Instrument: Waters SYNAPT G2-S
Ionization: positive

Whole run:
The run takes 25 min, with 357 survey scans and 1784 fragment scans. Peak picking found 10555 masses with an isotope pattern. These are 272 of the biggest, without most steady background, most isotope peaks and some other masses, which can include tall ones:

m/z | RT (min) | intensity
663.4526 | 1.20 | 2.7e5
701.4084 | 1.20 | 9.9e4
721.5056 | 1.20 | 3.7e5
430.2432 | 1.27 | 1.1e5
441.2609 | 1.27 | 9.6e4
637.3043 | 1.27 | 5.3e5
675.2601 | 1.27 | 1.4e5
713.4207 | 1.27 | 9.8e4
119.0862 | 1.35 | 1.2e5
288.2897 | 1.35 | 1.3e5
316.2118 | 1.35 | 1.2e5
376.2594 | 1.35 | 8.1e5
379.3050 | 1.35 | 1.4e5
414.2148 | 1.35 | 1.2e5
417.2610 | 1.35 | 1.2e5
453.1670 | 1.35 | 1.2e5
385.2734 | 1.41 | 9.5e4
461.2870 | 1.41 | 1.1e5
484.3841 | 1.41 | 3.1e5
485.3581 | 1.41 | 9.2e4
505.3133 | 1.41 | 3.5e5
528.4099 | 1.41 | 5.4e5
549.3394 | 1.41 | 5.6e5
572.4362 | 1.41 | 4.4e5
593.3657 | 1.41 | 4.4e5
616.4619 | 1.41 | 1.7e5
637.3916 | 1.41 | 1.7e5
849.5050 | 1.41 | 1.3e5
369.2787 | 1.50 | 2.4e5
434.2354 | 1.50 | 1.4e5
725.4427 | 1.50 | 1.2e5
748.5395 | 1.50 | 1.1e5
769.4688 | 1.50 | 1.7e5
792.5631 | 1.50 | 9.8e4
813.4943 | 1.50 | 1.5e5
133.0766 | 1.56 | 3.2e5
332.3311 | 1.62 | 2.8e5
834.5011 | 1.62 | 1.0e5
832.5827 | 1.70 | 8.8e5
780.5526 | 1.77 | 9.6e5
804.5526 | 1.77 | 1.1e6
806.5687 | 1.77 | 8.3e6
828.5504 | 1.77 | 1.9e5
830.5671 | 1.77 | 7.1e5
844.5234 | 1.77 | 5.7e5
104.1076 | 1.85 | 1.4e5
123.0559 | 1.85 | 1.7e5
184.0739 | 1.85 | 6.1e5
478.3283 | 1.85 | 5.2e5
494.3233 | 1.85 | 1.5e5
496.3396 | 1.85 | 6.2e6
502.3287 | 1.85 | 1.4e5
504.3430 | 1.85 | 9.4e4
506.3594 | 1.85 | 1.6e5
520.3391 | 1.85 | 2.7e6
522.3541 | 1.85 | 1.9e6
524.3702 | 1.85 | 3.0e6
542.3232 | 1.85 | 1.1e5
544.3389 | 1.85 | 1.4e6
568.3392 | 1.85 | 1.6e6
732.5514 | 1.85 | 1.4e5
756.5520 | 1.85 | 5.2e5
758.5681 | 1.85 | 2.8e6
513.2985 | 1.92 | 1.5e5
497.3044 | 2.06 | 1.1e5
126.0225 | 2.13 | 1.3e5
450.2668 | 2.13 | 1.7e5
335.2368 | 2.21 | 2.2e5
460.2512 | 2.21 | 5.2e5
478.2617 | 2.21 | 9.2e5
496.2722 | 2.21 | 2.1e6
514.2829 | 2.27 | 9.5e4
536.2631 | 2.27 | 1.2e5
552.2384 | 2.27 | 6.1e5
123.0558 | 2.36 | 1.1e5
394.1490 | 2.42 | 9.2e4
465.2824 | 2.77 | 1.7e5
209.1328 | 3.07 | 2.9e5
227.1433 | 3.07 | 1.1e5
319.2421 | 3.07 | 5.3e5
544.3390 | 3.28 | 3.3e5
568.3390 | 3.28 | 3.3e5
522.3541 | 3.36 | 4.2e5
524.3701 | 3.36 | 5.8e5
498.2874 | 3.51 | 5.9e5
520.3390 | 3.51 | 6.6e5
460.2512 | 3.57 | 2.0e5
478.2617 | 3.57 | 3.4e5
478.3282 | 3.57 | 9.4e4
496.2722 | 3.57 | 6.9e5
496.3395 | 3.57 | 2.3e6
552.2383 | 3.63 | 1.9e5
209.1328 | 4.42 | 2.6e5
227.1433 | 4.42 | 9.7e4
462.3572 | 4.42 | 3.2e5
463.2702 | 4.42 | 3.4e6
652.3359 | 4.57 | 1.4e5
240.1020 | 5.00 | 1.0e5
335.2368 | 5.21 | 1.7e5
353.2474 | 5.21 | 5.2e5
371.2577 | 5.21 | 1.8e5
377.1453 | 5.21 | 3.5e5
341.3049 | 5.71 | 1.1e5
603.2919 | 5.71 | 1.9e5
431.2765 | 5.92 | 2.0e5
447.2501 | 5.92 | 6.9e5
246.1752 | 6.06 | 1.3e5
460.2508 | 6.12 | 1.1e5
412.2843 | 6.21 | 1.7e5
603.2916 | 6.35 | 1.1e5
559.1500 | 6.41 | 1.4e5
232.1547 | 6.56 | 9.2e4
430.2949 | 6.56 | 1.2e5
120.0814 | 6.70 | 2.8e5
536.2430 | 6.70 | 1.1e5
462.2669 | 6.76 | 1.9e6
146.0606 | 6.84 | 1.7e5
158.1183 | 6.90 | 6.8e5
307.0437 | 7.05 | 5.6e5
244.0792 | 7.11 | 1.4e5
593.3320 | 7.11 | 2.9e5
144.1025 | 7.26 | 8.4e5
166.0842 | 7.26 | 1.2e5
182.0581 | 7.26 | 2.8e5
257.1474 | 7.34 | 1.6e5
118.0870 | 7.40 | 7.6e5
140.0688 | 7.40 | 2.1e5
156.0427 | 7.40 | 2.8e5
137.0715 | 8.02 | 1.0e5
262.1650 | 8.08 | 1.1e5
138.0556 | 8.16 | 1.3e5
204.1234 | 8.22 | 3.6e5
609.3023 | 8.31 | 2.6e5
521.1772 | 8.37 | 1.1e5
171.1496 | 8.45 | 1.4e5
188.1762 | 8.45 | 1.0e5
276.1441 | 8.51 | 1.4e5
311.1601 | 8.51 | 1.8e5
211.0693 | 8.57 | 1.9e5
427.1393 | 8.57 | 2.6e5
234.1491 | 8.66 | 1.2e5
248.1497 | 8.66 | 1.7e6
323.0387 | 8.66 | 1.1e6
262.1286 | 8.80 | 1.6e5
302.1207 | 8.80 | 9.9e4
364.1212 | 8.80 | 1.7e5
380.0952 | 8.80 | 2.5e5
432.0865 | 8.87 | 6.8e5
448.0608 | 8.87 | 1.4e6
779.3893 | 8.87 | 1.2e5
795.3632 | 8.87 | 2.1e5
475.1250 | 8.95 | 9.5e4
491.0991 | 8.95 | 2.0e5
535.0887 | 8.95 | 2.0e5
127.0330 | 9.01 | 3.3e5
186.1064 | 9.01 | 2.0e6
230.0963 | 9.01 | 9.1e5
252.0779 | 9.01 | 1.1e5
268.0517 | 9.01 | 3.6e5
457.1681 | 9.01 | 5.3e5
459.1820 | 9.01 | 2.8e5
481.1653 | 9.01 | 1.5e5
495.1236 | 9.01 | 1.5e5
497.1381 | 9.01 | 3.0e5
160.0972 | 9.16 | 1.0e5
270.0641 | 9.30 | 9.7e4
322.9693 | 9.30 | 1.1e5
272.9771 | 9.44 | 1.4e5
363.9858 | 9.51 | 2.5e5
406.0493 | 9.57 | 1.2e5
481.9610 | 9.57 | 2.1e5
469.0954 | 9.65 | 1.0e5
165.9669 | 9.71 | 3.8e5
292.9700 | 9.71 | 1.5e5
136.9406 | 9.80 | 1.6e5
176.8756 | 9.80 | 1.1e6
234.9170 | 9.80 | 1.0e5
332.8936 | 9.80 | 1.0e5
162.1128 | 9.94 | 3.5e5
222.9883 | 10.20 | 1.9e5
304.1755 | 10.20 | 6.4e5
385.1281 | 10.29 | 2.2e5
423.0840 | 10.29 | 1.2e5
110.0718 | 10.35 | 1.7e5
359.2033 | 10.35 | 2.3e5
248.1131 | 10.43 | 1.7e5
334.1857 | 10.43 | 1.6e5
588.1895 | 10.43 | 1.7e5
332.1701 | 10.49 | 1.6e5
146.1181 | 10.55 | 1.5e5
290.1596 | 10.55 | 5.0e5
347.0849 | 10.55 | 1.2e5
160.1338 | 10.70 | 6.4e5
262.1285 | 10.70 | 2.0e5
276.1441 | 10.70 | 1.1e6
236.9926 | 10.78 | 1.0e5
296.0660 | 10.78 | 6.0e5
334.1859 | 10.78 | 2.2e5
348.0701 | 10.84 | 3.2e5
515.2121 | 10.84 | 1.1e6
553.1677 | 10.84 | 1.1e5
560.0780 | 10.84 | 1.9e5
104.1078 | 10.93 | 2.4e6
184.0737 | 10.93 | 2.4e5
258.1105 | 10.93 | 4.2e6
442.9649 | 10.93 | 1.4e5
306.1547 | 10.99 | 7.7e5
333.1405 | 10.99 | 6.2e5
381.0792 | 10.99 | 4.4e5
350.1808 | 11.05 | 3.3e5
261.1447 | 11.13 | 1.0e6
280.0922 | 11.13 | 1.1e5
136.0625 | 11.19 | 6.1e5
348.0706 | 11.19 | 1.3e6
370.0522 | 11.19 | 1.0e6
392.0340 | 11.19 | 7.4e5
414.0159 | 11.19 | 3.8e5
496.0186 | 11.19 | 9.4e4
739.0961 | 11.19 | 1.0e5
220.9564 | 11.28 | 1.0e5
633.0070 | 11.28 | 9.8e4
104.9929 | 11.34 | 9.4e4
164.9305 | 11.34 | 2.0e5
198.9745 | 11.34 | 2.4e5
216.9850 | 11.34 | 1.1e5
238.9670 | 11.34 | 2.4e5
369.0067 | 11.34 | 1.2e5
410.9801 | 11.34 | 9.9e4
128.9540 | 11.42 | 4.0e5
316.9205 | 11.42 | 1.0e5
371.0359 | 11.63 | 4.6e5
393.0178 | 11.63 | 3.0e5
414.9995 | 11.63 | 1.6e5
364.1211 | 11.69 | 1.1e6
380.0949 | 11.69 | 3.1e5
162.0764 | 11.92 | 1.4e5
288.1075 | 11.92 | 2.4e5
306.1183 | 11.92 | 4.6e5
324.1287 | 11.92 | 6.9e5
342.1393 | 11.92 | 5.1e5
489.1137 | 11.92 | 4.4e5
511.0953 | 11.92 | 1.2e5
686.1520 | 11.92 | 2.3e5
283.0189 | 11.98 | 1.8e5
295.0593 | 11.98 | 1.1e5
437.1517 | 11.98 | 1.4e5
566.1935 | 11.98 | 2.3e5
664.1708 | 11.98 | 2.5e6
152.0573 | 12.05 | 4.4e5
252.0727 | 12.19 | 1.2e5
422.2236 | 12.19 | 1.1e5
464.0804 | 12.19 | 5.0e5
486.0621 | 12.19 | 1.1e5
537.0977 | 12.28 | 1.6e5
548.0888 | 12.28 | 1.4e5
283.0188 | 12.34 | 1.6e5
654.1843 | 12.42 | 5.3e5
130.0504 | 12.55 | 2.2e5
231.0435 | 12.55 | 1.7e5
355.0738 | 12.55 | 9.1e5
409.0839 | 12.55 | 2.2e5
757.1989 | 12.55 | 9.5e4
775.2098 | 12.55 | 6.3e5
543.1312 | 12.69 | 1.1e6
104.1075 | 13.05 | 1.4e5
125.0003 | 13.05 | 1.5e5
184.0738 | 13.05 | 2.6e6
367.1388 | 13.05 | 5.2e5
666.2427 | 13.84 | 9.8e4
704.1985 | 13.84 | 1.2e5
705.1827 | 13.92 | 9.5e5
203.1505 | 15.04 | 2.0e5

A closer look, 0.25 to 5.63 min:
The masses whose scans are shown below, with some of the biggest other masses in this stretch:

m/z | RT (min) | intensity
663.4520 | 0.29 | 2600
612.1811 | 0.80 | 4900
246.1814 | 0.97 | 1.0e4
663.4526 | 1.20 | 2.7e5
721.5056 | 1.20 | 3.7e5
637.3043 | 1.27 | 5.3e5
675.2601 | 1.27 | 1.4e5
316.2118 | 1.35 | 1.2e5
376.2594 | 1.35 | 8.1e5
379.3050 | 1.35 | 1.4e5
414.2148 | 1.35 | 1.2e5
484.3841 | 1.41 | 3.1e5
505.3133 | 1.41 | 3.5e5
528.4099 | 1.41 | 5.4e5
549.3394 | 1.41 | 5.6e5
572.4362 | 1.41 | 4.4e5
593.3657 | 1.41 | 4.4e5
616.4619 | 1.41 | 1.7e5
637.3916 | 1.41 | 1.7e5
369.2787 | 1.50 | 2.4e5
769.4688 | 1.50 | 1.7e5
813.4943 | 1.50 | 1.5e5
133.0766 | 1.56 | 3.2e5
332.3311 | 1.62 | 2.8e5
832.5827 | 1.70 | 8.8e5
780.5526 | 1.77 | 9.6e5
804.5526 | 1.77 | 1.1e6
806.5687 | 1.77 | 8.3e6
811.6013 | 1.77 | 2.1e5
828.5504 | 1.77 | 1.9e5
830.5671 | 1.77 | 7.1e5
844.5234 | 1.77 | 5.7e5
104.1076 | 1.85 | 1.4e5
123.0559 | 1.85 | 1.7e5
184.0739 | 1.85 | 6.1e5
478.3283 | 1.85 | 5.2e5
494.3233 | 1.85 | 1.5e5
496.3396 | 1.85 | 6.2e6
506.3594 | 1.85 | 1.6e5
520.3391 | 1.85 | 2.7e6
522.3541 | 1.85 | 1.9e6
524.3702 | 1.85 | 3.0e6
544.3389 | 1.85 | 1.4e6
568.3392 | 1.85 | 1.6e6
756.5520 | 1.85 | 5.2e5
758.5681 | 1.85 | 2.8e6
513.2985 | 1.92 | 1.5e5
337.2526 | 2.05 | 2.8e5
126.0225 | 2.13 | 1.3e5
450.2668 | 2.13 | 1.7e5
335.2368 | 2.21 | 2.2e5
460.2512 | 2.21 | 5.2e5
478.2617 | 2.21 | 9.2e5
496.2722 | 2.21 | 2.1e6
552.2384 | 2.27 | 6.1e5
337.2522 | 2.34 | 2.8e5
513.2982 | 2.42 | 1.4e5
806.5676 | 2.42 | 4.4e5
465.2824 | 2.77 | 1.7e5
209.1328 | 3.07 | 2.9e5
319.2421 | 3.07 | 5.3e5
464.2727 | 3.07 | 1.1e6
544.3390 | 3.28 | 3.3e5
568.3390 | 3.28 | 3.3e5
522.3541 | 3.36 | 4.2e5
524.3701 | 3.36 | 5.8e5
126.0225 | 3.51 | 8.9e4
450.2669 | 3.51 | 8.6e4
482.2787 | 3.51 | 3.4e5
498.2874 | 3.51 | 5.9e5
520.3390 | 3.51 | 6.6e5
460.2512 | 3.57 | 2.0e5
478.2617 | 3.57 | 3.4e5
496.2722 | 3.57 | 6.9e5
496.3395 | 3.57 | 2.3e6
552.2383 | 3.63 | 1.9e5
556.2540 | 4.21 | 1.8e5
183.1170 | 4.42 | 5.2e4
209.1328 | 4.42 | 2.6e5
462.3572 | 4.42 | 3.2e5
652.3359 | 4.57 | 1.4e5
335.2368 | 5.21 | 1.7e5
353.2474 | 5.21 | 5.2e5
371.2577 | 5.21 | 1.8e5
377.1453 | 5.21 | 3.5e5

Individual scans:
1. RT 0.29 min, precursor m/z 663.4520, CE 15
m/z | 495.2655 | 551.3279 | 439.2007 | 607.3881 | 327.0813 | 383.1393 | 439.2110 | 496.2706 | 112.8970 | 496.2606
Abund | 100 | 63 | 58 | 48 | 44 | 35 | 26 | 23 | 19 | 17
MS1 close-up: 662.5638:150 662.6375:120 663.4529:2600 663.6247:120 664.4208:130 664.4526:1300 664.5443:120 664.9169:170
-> Tentatively Tris(2,4-di-tert-butylphenyl)phosphate, CC(C)(C)c1ccc(OP(=O)(Oc2ccc(C(C)(C)C)cc2C(C)(C)C)Oc2ccc(C(C)(C)C)cc2C(C)(C)C)c(C(C)(C)C)c1 (C42H63O4P, [M+H]+).

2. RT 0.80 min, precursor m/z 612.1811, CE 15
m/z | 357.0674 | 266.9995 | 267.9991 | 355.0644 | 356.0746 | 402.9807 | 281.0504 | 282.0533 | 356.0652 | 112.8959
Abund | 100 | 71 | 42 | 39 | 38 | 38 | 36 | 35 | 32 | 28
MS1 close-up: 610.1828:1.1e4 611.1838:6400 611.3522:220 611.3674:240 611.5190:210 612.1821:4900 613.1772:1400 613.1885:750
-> Likely siloxane background ion. A better scan would help confirm this. Confidence 0.93.

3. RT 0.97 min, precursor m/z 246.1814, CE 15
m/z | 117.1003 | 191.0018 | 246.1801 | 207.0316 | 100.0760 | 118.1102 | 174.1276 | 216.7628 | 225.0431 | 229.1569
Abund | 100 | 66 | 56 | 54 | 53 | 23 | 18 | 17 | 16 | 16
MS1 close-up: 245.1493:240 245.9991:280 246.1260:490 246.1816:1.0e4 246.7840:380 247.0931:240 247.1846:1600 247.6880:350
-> Neutral losses: NH3 to 229.1569. Fragments with one fitting formula: 100.0760 C5H10NO+.

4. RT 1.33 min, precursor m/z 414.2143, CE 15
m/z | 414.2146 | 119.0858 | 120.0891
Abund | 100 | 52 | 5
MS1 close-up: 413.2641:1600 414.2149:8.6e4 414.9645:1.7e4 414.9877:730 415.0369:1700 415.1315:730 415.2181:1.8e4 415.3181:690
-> Best ion formula, uncertain: C21H33KN3O3+. Another ion of the same compound would help confirm this. Confidence 0.74.
Assigned peaks:
  414.2146 C21H33KN3O3+ (precursor)
  119.0858 C9H11+

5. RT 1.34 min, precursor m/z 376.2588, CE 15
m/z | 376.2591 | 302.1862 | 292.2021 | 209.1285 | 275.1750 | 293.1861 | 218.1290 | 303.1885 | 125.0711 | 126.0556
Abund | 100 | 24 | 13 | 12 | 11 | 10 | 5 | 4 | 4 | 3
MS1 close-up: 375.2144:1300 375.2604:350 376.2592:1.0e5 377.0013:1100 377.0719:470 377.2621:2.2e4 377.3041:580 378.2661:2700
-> Ion C21H34N3O3+, likely [M+H]+ of C21H33N3O3; structure open. Confidence 0.94.
Candidates for C21H33N3O3 [M+H]+, with the chance of each:
  CC(C)(C)C(=O)Nc1cc(NC(=O)C(C)(C)C)cc(NC(=O)C(C)(C)C)c1, p=0.62
  something else, p=0.38
Assigned peaks:
  376.2591 C21H34N3O3+ (precursor)
  302.1862 C17H24N3O2+ (C4H10O lost)
  293.1861 C16H25N2O3+ (C5H9N lost)
  292.2021 C16H26N3O2+ (C5H8O lost)
  275.1750 C16H23N2O2+
  218.1290 C12H16N3O+
  209.1285 C11H17N2O2+
  126.0556 C6H8NO2+
  125.0711 C6H9N2O+

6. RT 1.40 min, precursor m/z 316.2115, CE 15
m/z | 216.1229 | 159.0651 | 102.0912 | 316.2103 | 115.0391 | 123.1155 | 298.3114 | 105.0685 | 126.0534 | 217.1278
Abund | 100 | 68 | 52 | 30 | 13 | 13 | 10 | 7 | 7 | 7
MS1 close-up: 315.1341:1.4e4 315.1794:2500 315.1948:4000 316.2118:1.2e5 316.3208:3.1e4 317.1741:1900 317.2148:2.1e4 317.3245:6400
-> The ion is C16H30NO5+. Confidence 0.90.
Candidates, with the chance of each:
  COC(=O)CCC(=O)OCCN1C(C)(C)CC(O)CC1(C)C as [M+H]+, p=0.32
  C=C(CC(=O)OC)OOCCN1C(C)(C)CC(O)CC1(C)C as [M+H]+, p=0.16
  Artemether, COC1OC2OC3(C)CCC4C(C)CCC(C1C)C24OO3 as [M+NH4]+, p=0.06
  something else, p=0.46
Assigned peaks:
  316.2103 C16H30NO5+ (precursor)
  216.1229 C10H18NO4+
  159.0651 C7H11O4+
  115.0391 C5H7O3+
  102.0912 C5H12NO+

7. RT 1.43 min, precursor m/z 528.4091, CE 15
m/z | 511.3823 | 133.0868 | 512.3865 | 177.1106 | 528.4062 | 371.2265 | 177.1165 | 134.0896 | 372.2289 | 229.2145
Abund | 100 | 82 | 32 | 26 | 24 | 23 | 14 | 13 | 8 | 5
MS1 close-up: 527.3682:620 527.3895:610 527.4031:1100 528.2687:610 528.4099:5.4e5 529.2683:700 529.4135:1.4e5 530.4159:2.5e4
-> Best ion formula, uncertain: C26H58NO9+. A better scan would help confirm this. Confidence 0.73.
Candidates for C26H54O9 [M+NH4]+, with the chance of each:
  CCCCCCCCCCOCCOCCOCCOCCOCCOCCOCCOCCO, p=0.24
  something else, p=0.76
Assigned peaks:
  528.4062 C26H58NO9+ (precursor)
  511.3823 C26H55O9+ (NH3 lost)
  371.2265 C16H35O9+
  133.0868 C6H13O3+

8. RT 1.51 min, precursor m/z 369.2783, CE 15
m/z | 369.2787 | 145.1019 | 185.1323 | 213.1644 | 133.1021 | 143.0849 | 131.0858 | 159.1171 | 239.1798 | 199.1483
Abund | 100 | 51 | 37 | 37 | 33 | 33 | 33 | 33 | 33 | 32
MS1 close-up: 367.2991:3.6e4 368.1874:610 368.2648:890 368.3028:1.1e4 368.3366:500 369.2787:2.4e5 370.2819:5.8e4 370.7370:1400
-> Ion C25H37O2+, likely [M+H-2H2O]+ of C25H40O4; structure open. Confidence 0.77. Class: Steroids and steroid derivatives.
Assigned peaks:
  369.2787 C25H37O2+ (precursor)
  239.1798 C18H23+
  213.1644 C16H21+
  199.1483 C15H19+
  185.1323 C14H17+
  159.1171 C12H15+
  145.1019 C11H13+
  143.0849 C11H11+
  133.1021 C10H13+
  131.0858 C10H11+

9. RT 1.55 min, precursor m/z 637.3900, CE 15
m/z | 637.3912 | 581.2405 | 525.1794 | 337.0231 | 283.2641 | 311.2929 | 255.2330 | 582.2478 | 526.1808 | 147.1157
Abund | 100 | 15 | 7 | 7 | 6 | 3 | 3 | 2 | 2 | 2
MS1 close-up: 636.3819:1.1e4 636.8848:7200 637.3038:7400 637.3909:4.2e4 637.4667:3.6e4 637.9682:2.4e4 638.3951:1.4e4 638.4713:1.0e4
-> Best ion formula, uncertain: C30H62KO11+. Another ion of the same compound would help confirm this. The spectrum may be mixed.

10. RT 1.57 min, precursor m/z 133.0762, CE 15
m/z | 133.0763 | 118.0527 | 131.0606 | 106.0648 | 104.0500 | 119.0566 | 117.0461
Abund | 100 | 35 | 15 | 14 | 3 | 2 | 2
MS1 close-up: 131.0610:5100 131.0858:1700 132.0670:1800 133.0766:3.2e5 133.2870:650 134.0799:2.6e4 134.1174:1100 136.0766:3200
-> Ion C8H9N2+, likely [M+H]+ of C8H8N2; structure open. Confidence 0.99.
Candidates for C8H8N2 [M+H]+, with the chance of each:
  5-Methylbenzimidazole, Cc1ccc2nc[nH]c2c1, p=0.52
  4-methyl-1H-benzimidazole, Cc1cccc2[nH]cnc12, p=0.08
  something else, p=0.40
Assigned peaks:
  133.0763 C8H9N2+ (precursor)
  118.0527 C7H6N2+•
  106.0648 C7H8N+ (HCN lost)
  104.0500 C7H6N+ (CH3N lost)

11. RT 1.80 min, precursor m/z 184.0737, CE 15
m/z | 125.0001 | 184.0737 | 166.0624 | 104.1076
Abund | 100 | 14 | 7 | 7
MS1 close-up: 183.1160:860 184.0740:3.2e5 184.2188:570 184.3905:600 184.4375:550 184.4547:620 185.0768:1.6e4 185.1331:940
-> The ion is C5H15NO4P+. Possibly formed in the source. Confidence 1.00.
Assigned peaks:
  184.0737 C5H15NO4P+ (precursor)
  166.0624 C5H13NO3P+ (H2O lost)
  125.0001 C2H6O4P+ (C3H9N lost)
  104.1076 C5H14NO+ (HPO3 lost)

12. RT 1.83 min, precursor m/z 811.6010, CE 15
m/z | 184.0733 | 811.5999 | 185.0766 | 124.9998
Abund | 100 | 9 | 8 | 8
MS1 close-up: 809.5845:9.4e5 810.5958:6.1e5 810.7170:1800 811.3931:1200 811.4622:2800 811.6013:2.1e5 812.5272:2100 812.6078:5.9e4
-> Probably PC 38:4, C46H84NO8P, as [M+H]+. The selected precursor is its M+1 isotope peak. Confidence 0.85.

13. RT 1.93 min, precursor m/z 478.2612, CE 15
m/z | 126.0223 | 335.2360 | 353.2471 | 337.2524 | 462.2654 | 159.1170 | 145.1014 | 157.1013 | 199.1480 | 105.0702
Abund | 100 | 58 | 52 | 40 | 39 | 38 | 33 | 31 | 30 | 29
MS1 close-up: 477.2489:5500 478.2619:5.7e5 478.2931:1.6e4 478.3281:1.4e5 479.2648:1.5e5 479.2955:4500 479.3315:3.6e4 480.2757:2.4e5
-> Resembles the [M+H-2H2O]+ spectrum of taurohyocholic acid (CC(CCC(=O)NCCS(=O)(=O)O)C1CCC2C3C(O)C(O)C4CC(O)CCC4(C)C3CCC12C, m/z 480.2778); the precursor differs by -H2. That gives C26H40NO5S+. Treat the relationship as a lead only.
Assigned peaks:
  353.2471 C24H33O2+
  337.2524 C24H33O+
  335.2360 C24H31O+
  199.1480 C15H19+
  159.1170 C12H15+
  157.1013 C12H13+
  145.1014 C11H13+
  126.0223 C2H8NO3S+
  105.0702 C8H9+

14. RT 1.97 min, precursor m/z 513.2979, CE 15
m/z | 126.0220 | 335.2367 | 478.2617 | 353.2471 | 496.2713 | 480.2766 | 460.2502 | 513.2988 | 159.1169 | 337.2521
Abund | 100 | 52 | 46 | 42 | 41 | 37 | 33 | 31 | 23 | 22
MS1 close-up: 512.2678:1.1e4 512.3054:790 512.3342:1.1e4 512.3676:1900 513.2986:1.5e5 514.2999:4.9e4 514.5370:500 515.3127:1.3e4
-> The ion is C26H45N2O6S+. Another ion of the same compound would help confirm this. Confidence 0.93.
Assigned peaks:
  513.2988 C26H45N2O6S+ (precursor)
  496.2713 C26H42NO6S+ (NH3 lost)
  478.2617 C26H40NO5S+ (H2O + NH3 lost)
  460.2502 C26H38NO4S+ (2 H2O + NH3 lost)
  159.1169 C12H15+
  126.0220 C2H8NO3S+

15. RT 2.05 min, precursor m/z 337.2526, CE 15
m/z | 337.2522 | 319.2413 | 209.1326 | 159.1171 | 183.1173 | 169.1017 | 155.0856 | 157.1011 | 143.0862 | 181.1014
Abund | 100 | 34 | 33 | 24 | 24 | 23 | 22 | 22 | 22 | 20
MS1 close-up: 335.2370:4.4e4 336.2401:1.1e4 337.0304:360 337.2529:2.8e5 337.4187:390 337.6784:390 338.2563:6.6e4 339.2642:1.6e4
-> Best ion formula, uncertain: C24H33O+. Confidence 0.55.
Assigned peaks:
  337.2522 C24H33O+ (precursor)
  319.2413 C24H31+ (H2O lost)
  209.1326 C16H17+
  183.1173 C14H15+
  181.1014 C14H13+
  169.1017 C13H13+
  159.1171 C12H15+
  157.1011 C12H13+
  155.0856 C12H11+
  143.0862 C11H11+

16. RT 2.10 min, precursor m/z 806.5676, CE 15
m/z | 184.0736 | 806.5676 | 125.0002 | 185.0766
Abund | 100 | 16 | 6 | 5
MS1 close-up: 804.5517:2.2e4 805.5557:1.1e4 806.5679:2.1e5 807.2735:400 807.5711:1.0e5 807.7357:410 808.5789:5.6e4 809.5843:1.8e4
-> Ion C46H81NO8P+, likely [M+H]+ of C46H80NO8P; structure open. Confidence 0.94.
Assigned peaks:
  806.5676 C46H81NO8P+ (precursor)
  184.0736 C5H15NO4P+
  125.0002 C2H6O4P+

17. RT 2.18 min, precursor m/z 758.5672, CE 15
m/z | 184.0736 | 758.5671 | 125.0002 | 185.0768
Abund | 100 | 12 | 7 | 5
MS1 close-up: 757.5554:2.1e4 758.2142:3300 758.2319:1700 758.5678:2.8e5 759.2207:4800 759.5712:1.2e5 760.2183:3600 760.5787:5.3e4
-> [M+H]+ of PC 34:2, C42H80NO8P. Confidence 0.97.
Assigned peaks:
  758.5671 C42H81NO8P+ (precursor)
  184.0736 C5H15NO4P+
  125.0002 C2H6O4P+

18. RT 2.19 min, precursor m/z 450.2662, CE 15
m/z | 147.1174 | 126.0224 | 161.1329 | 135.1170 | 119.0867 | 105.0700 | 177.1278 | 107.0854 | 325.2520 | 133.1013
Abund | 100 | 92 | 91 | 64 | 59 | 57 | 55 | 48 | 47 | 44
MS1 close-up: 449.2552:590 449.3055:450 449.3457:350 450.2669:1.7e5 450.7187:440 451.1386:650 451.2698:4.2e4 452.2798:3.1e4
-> Tentatively CC(CC(=O)NCCS(=O)(=O)O)C1CCC2C3C(O)CC4CC(O)CCC4(C)C3CCC12C or a related isomer (C25H43NO6S, [M+H-2H2O]+). Confidence 0.66.
Assigned peaks:
  325.2520 C23H33O+
  177.1278 C12H17O+
  161.1329 C12H17+
  147.1174 C11H15+
  135.1170 C10H15+
  133.1013 C10H13+
  126.0224 C2H8NO3S+
  119.0867 C9H11+
  107.0854 C8H11+
  105.0700 C8H9+

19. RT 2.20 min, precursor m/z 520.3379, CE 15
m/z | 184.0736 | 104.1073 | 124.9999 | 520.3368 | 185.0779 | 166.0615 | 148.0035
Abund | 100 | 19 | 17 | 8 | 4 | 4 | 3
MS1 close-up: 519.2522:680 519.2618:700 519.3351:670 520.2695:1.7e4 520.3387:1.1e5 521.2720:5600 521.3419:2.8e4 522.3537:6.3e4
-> Fragments are those of a lysophosphatidylcholine. Mass fits LPC 18:2, C26H50NO7P, as [M+H]+.
Assigned peaks:
  520.3368 C26H51NO7P+ (precursor)
  184.0736 C5H15NO4P+
  124.9999 C2H6O4P+
  104.1073 C5H14NO+

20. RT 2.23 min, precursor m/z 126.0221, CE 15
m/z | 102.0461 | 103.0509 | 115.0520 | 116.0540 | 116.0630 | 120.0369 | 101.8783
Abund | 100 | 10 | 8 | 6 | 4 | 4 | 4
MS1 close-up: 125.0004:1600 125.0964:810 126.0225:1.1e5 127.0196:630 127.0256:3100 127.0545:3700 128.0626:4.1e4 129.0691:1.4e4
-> Elutes with scan 18, which has this ion among its fragments, so it may be a piece formed before the scan. Going by this scan only: Best ion formula, uncertain: C2H8NO3S+. Much of the strong signal is not assigned to this ion.

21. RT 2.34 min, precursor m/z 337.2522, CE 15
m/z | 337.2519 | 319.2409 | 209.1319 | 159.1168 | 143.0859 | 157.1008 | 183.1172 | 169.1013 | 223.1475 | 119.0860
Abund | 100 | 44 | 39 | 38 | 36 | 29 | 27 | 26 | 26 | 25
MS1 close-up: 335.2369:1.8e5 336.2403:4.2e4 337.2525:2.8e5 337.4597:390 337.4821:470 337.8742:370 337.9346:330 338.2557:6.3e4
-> Best ion formula, uncertain: C24H33O+. Confidence 0.78.
Assigned peaks:
  337.2519 C24H33O+ (precursor)
  319.2409 C24H31+ (H2O lost)
  223.1475 C17H19+
  209.1319 C16H17+
  183.1172 C14H15+
  169.1013 C13H13+
  159.1168 C12H15+
  157.1008 C12H13+
  143.0859 C11H11+
  119.0860 C9H11+

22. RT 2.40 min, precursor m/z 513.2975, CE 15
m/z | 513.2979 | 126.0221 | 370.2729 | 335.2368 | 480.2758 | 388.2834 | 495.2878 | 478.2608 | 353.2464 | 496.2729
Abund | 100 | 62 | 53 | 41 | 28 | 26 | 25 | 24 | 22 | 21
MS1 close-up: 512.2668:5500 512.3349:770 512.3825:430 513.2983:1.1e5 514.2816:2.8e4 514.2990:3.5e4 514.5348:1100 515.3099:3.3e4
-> Best ion formula, uncertain: C26H45N2O6S+. Another ion of the same compound would help confirm this. Confidence 0.75.
Assigned peaks:
  513.2979 C26H45N2O6S+ (precursor)
  496.2729 C26H42NO6S+ (NH3 lost)
  495.2878 C26H43N2O5S+ (H2O lost)
  478.2608 C26H40NO5S+ (H2O + NH3 lost)
  370.2729 C24H36NO2+
  126.0221 C2H8NO3S+

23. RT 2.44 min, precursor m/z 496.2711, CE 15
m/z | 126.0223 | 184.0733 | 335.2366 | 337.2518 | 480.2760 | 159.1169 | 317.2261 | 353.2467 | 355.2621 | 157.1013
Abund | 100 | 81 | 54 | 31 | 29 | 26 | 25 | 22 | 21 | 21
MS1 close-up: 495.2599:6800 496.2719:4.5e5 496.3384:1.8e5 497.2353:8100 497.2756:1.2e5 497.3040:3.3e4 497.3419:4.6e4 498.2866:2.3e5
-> Formula only (level 4): ion C26H42NO6S+; adduct uncertain.
Assigned peaks:
  355.2621 C24H35O2+
  353.2467 C24H33O2+
  337.2518 C24H33O+
  335.2366 C24H31O+
  317.2261 C24H29+
  159.1169 C12H15+
  157.1013 C12H13+
  126.0223 C2H8NO3S+

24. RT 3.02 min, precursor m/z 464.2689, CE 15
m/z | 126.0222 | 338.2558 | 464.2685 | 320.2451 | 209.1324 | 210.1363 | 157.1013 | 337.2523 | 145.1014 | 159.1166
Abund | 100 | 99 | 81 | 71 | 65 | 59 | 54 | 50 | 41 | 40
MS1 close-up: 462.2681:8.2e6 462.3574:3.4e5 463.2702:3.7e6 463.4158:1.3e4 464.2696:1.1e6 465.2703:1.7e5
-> Fragments with one fitting formula: 159.1166 C12H15+, 157.1013 C12H13+, 145.1014 C11H13+.

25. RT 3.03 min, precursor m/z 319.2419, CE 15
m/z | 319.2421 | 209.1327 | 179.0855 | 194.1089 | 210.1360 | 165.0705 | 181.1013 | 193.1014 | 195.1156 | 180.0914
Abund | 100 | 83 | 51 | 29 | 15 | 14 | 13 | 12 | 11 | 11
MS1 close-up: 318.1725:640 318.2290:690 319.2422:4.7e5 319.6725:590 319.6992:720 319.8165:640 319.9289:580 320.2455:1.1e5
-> Ranked ion formulas (unconfirmed): C24H31+, score 0.73. If C24H31+: assigned product ions: 209.1327 C16H17+, 193.1014 C15H13+, 181.1013 C14H13+, 179.0855 C14H11+, 165.0705 C13H9+.

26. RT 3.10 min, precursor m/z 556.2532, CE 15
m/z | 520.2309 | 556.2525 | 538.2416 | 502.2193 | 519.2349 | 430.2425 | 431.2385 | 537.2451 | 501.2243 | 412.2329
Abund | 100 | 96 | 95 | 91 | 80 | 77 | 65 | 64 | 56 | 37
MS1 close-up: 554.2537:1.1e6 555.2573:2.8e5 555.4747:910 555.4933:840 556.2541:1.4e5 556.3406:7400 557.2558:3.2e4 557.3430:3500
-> Ranked ion formulas (unconfirmed): C30H37F2N3O3P+, score 0.10.

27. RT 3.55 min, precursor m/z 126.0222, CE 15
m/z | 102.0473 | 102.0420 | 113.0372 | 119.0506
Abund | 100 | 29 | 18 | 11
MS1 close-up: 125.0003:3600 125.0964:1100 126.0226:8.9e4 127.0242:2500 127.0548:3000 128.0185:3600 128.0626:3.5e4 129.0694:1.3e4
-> Best ion formula, uncertain: C2H8NO3S+.

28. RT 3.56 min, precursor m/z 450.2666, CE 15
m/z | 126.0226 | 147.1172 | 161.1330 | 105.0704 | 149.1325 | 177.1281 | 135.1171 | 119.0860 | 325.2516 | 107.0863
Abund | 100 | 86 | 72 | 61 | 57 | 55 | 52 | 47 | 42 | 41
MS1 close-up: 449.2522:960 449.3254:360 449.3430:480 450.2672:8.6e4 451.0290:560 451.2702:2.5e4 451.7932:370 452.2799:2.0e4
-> Tentatively CC(CC(=O)NCCS(=O)(=O)O)C1CCC2C3C(O)CC4CC(O)CCC4(C)C3CCC12C or a related isomer (C25H43NO6S, [M+H-2H2O]+). Confidence 0.65. Class: Steroids and steroid derivatives.
Assigned peaks:
  325.2516 C23H33O+
  177.1281 C12H17O+
  161.1330 C12H17+
  149.1325 C11H17+
  147.1172 C11H15+
  135.1171 C10H15+
  126.0226 C2H8NO3S+
  119.0860 C9H11+
  107.0863 C8H11+
  105.0704 C8H9+

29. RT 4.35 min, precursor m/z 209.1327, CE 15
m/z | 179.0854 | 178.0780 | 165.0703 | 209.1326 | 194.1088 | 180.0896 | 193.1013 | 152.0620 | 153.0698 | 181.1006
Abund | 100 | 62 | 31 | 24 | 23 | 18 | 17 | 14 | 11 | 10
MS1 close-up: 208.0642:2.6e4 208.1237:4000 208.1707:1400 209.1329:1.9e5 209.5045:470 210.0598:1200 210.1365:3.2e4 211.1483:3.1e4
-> Best ion formula, uncertain: C16H17+. Another ion of the same compound would help confirm this. Confidence 0.70.
Assigned peaks:
  209.1326 C16H17+ (precursor)
  194.1088 C15H14+•
  193.1013 C15H13+ (CH4 lost)
  181.1006 C14H13+ (C2H4 lost)
  179.0854 C14H11+ (C2H6 lost)
  165.0703 C13H9+ (C3H8 lost)
  153.0698 C12H9+ (C4H8 lost)
  152.0620 C12H8+•

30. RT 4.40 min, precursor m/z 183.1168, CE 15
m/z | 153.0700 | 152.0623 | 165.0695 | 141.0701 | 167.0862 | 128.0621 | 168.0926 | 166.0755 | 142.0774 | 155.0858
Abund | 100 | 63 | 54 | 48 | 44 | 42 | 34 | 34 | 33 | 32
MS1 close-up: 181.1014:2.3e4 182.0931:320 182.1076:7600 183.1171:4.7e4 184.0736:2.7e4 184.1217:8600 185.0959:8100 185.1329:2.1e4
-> Best ion formula, uncertain: C14H15+. Possibly formed in the source. Confidence 0.83.
Assigned peaks:
  167.0862 C13H11+ (CH4 lost)
  155.0858 C12H11+ (C2H4 lost)
  153.0700 C12H9+ (C2H6 lost)
  142.0774 C11H10+•
  141.0701 C11H9+ (C3H6 lost)
  128.0621 C10H8+•

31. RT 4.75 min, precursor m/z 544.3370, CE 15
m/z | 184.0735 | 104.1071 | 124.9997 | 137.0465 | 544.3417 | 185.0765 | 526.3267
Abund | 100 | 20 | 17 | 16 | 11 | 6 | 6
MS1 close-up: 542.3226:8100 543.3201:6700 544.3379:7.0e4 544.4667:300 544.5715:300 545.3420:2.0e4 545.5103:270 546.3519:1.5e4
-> Probably LPC 20:4, C28H50NO7P, as [M+H]+. Confidence 0.89.
Assigned peaks:
  544.3417 C28H51NO7P+ (precursor)
  184.0735 C5H15NO4P+
  137.0465 C7H7NO2+•
  124.9997 C2H6O4P+
  104.1071 C5H14NO+

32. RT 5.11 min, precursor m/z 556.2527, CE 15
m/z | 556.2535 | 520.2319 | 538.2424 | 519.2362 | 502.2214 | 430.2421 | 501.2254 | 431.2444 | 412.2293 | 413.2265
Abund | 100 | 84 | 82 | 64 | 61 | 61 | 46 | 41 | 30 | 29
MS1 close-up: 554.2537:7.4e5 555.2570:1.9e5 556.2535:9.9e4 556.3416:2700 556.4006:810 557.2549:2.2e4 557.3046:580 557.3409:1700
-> Neutral losses: H2O to 538.2424, 2 H2O to 520.2319, 3 H2O to 502.2214.

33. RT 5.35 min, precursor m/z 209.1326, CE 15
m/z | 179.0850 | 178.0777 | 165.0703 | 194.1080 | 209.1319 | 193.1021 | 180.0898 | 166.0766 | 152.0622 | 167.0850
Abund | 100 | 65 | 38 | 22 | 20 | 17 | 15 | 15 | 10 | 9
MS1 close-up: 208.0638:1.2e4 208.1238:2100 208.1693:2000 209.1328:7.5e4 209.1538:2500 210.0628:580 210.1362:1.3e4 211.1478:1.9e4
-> Best ion formula, uncertain: C16H17+. This spectrum alone may not be enough to confirm it. Confidence 0.84.
Assigned peaks:
  209.1319 C16H17+ (precursor)
  193.1021 C15H13+ (CH4 lost)
  179.0850 C14H11+ (C2H6 lost)
  167.0850 C13H11+ (C3H6 lost)
  165.0703 C13H9+ (C3H8 lost)
  152.0622 C12H8+•

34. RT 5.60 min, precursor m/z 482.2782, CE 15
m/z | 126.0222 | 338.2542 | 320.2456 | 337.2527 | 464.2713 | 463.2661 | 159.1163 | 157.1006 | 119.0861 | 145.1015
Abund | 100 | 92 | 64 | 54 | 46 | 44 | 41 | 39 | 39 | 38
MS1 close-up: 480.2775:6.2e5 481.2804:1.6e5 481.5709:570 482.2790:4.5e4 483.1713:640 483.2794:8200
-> Neutral losses: H2O to 464.2713. Fragments with one fitting formula: 159.1163 C12H15+, 157.1006 C12H13+, 145.1015 C11H13+, 119.0861 C9H11+.

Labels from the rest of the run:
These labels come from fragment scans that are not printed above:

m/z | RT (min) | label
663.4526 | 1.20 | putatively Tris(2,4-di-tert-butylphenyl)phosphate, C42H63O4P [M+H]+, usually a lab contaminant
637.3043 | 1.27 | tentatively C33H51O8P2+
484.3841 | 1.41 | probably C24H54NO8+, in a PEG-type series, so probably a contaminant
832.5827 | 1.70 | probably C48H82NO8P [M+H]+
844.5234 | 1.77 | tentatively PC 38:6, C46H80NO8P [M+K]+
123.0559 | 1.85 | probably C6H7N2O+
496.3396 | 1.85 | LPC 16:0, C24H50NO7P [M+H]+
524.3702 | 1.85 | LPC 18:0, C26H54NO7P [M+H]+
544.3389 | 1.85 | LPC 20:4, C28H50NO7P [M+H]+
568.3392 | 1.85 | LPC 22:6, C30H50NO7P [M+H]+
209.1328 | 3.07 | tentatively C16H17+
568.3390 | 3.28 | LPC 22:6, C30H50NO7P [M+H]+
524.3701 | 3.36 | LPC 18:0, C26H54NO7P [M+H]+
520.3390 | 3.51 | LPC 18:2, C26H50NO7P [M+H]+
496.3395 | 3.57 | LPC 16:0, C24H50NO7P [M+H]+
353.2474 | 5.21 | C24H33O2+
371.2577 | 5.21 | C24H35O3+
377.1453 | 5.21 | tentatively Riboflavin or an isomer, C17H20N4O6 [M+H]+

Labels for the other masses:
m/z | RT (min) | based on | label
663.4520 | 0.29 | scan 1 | tentatively Tris(2,4-di-tert-butylphenyl)phosphate, C42H63O4P [M+H]+, usually a lab contaminant
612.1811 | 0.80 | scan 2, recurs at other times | probably a siloxane background ion (perhaps background, or a peak's tail)
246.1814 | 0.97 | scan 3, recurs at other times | unlabelled (perhaps background, or a peak's tail)
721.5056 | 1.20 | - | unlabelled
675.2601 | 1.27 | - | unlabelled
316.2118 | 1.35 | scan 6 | C16H30NO5+
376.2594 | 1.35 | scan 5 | probably C21H33N3O3 [M+H]+
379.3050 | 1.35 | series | probably a PEG-type polymer or detergent, one of a series 44.026 Da apart in neutral mass
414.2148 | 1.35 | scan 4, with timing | probably [M+K]+ of the molecule that gives 376.2594 (C21H33N3O3)
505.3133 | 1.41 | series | probably a PEG-type polymer or detergent, one of a series 44.026 Da apart in neutral mass
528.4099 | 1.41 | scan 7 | tentatively C26H58NO9+, in a PEG-type series, so probably a contaminant
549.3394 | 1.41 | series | probably a PEG-type polymer or detergent, one of a series 44.026 Da apart in neutral mass
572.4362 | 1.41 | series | probably a PEG-type polymer or detergent, one of a series 44.026 Da apart in neutral mass
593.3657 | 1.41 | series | probably a PEG-type polymer or detergent, one of a series 44.026 Da apart in neutral mass
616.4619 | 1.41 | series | probably a PEG-type polymer or detergent, one of a series 44.026 Da apart in neutral mass
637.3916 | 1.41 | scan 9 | tentatively C30H62KO11+ (the spectrum may be mixed), in a PEG-type series, so probably a contaminant
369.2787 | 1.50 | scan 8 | probably C25H40O4 [M+H-2H2O]+
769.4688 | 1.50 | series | probably a PEG-type polymer or detergent, one of a series 44.026 Da apart in neutral mass
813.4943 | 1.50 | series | probably a PEG-type polymer or detergent, one of a series 44.026 Da apart in neutral mass
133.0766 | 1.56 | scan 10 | probably C8H8N2 [M+H]+
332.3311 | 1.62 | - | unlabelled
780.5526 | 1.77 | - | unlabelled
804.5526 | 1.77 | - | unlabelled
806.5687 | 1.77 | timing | probably [M+H]+ of the molecule that gives 844.5234 (tentatively PC 38:6)
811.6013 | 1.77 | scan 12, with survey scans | probably an isotope peak of 810.5958
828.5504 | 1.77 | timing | probably [M+Na]+ of the molecule that gives 844.5234 (tentatively PC 38:6)
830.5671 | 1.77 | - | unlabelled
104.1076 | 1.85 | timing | probably an in-source fragment of the molecule that gives 520.3391 (LPC 18:2)
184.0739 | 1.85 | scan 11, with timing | C5H15NO4P+, probably an in-source fragment of the molecule that gives 758.5681 (PC 34:2)
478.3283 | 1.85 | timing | probably [M+H-H2O]+ of the molecule that gives 496.3396 (LPC 16:0)
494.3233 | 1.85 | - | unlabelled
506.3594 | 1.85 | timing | probably [M+H-H2O]+ of the molecule that gives 524.3702 (LPC 18:0)
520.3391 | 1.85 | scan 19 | LPC 18:2, C26H50NO7P [M+H]+
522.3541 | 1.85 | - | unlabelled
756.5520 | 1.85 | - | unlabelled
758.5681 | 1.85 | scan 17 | PC 34:2, C42H80NO8P [M+H]+
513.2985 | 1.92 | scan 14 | probably C26H45N2O6S+
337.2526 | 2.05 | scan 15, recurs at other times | tentatively C24H33O+ (perhaps background, or a peak's tail)
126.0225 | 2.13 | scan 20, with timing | C2H8NO3S+, probably an in-source fragment of the molecule that gives 450.2668 (C25H43NO6S)
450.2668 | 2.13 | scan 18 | tentatively CC(CC(=O)NCCS(=O)(=O)O)C1CCC2C3C(O)CC4CC(O)CCC4(C)C3CCC12C or an isomer, C25H43NO6S [M+H-2H2O]+
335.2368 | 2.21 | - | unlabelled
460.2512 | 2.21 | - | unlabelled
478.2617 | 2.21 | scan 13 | C26H40NO5S+
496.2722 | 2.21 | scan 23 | C26H42NO6S+
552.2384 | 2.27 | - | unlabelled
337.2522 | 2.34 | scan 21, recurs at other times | tentatively C24H33O+ (perhaps background, or a peak's tail)
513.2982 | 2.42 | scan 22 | tentatively C26H45N2O6S+
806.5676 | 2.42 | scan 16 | probably C46H80NO8P [M+H]+
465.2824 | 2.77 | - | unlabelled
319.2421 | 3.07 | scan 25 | unlabelled
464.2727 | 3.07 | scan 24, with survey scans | probably an isotope peak of 462.2674
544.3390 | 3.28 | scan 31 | likely LPC 20:4, C28H50NO7P [M+H]+
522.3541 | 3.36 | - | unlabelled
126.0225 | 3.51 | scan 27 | tentatively C2H8NO3S+
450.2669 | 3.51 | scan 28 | tentatively CC(CC(=O)NCCS(=O)(=O)O)C1CCC2C3C(O)CC4CC(O)CCC4(C)C3CCC12C or an isomer, C25H43NO6S [M+H-2H2O]+
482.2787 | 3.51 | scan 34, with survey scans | probably an isotope peak of 480.2775
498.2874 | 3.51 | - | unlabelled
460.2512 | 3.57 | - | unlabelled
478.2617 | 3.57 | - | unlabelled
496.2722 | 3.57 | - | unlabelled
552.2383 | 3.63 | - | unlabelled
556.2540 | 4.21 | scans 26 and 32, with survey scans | probably an isotope peak of 554.2538
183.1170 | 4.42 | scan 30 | tentatively C14H15+
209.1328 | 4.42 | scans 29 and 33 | tentatively C16H17+
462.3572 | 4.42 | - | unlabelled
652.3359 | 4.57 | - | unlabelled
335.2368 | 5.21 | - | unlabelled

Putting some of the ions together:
- At 1.35 min, 2 masses probably come from one molecule, C21H33N3O3: 376.2594 [M+H]+ and 414.2148 [M+K]+.
- At 1.77 min, 3 masses probably come from one molecule, tentatively PC 38:6 (C46H80NO8P): 844.5234 [M+K]+, 806.5687 [M+H]+ and 828.5504 [M+Na]+.
- At 1.85 min, 2 masses probably come from one molecule, PC 34:2 (C42H80NO8P): 758.5681 [M+H]+ and 184.0739 fragment.
- At 1.85 min, 2 masses probably come from one molecule, LPC 18:2 (C26H50NO7P): 520.3391 [M+H]+ and 104.1076 fragment.
- At 1.85 min, 2 masses probably come from one molecule, LPC 16:0 (C24H50NO7P): 496.3396 [M+H]+ and 478.3283 [M+H-H2O]+.
- At 1.85 min, 2 masses probably come from one molecule, LPC 18:0 (C26H54NO7P): 524.3702 [M+H]+ and 506.3594 [M+H-H2O]+.
- At 2.13 min, 2 masses probably come from one molecule, tentatively CC(CC(=O)NCCS(=O)(=O)O)C1CCC2C3C(O)CC4CC(O)CCC4(C)C3CCC12C or an isomer (C25H43NO6S): 450.2668 [M+H-2H2O]+ and 126.0225 fragment.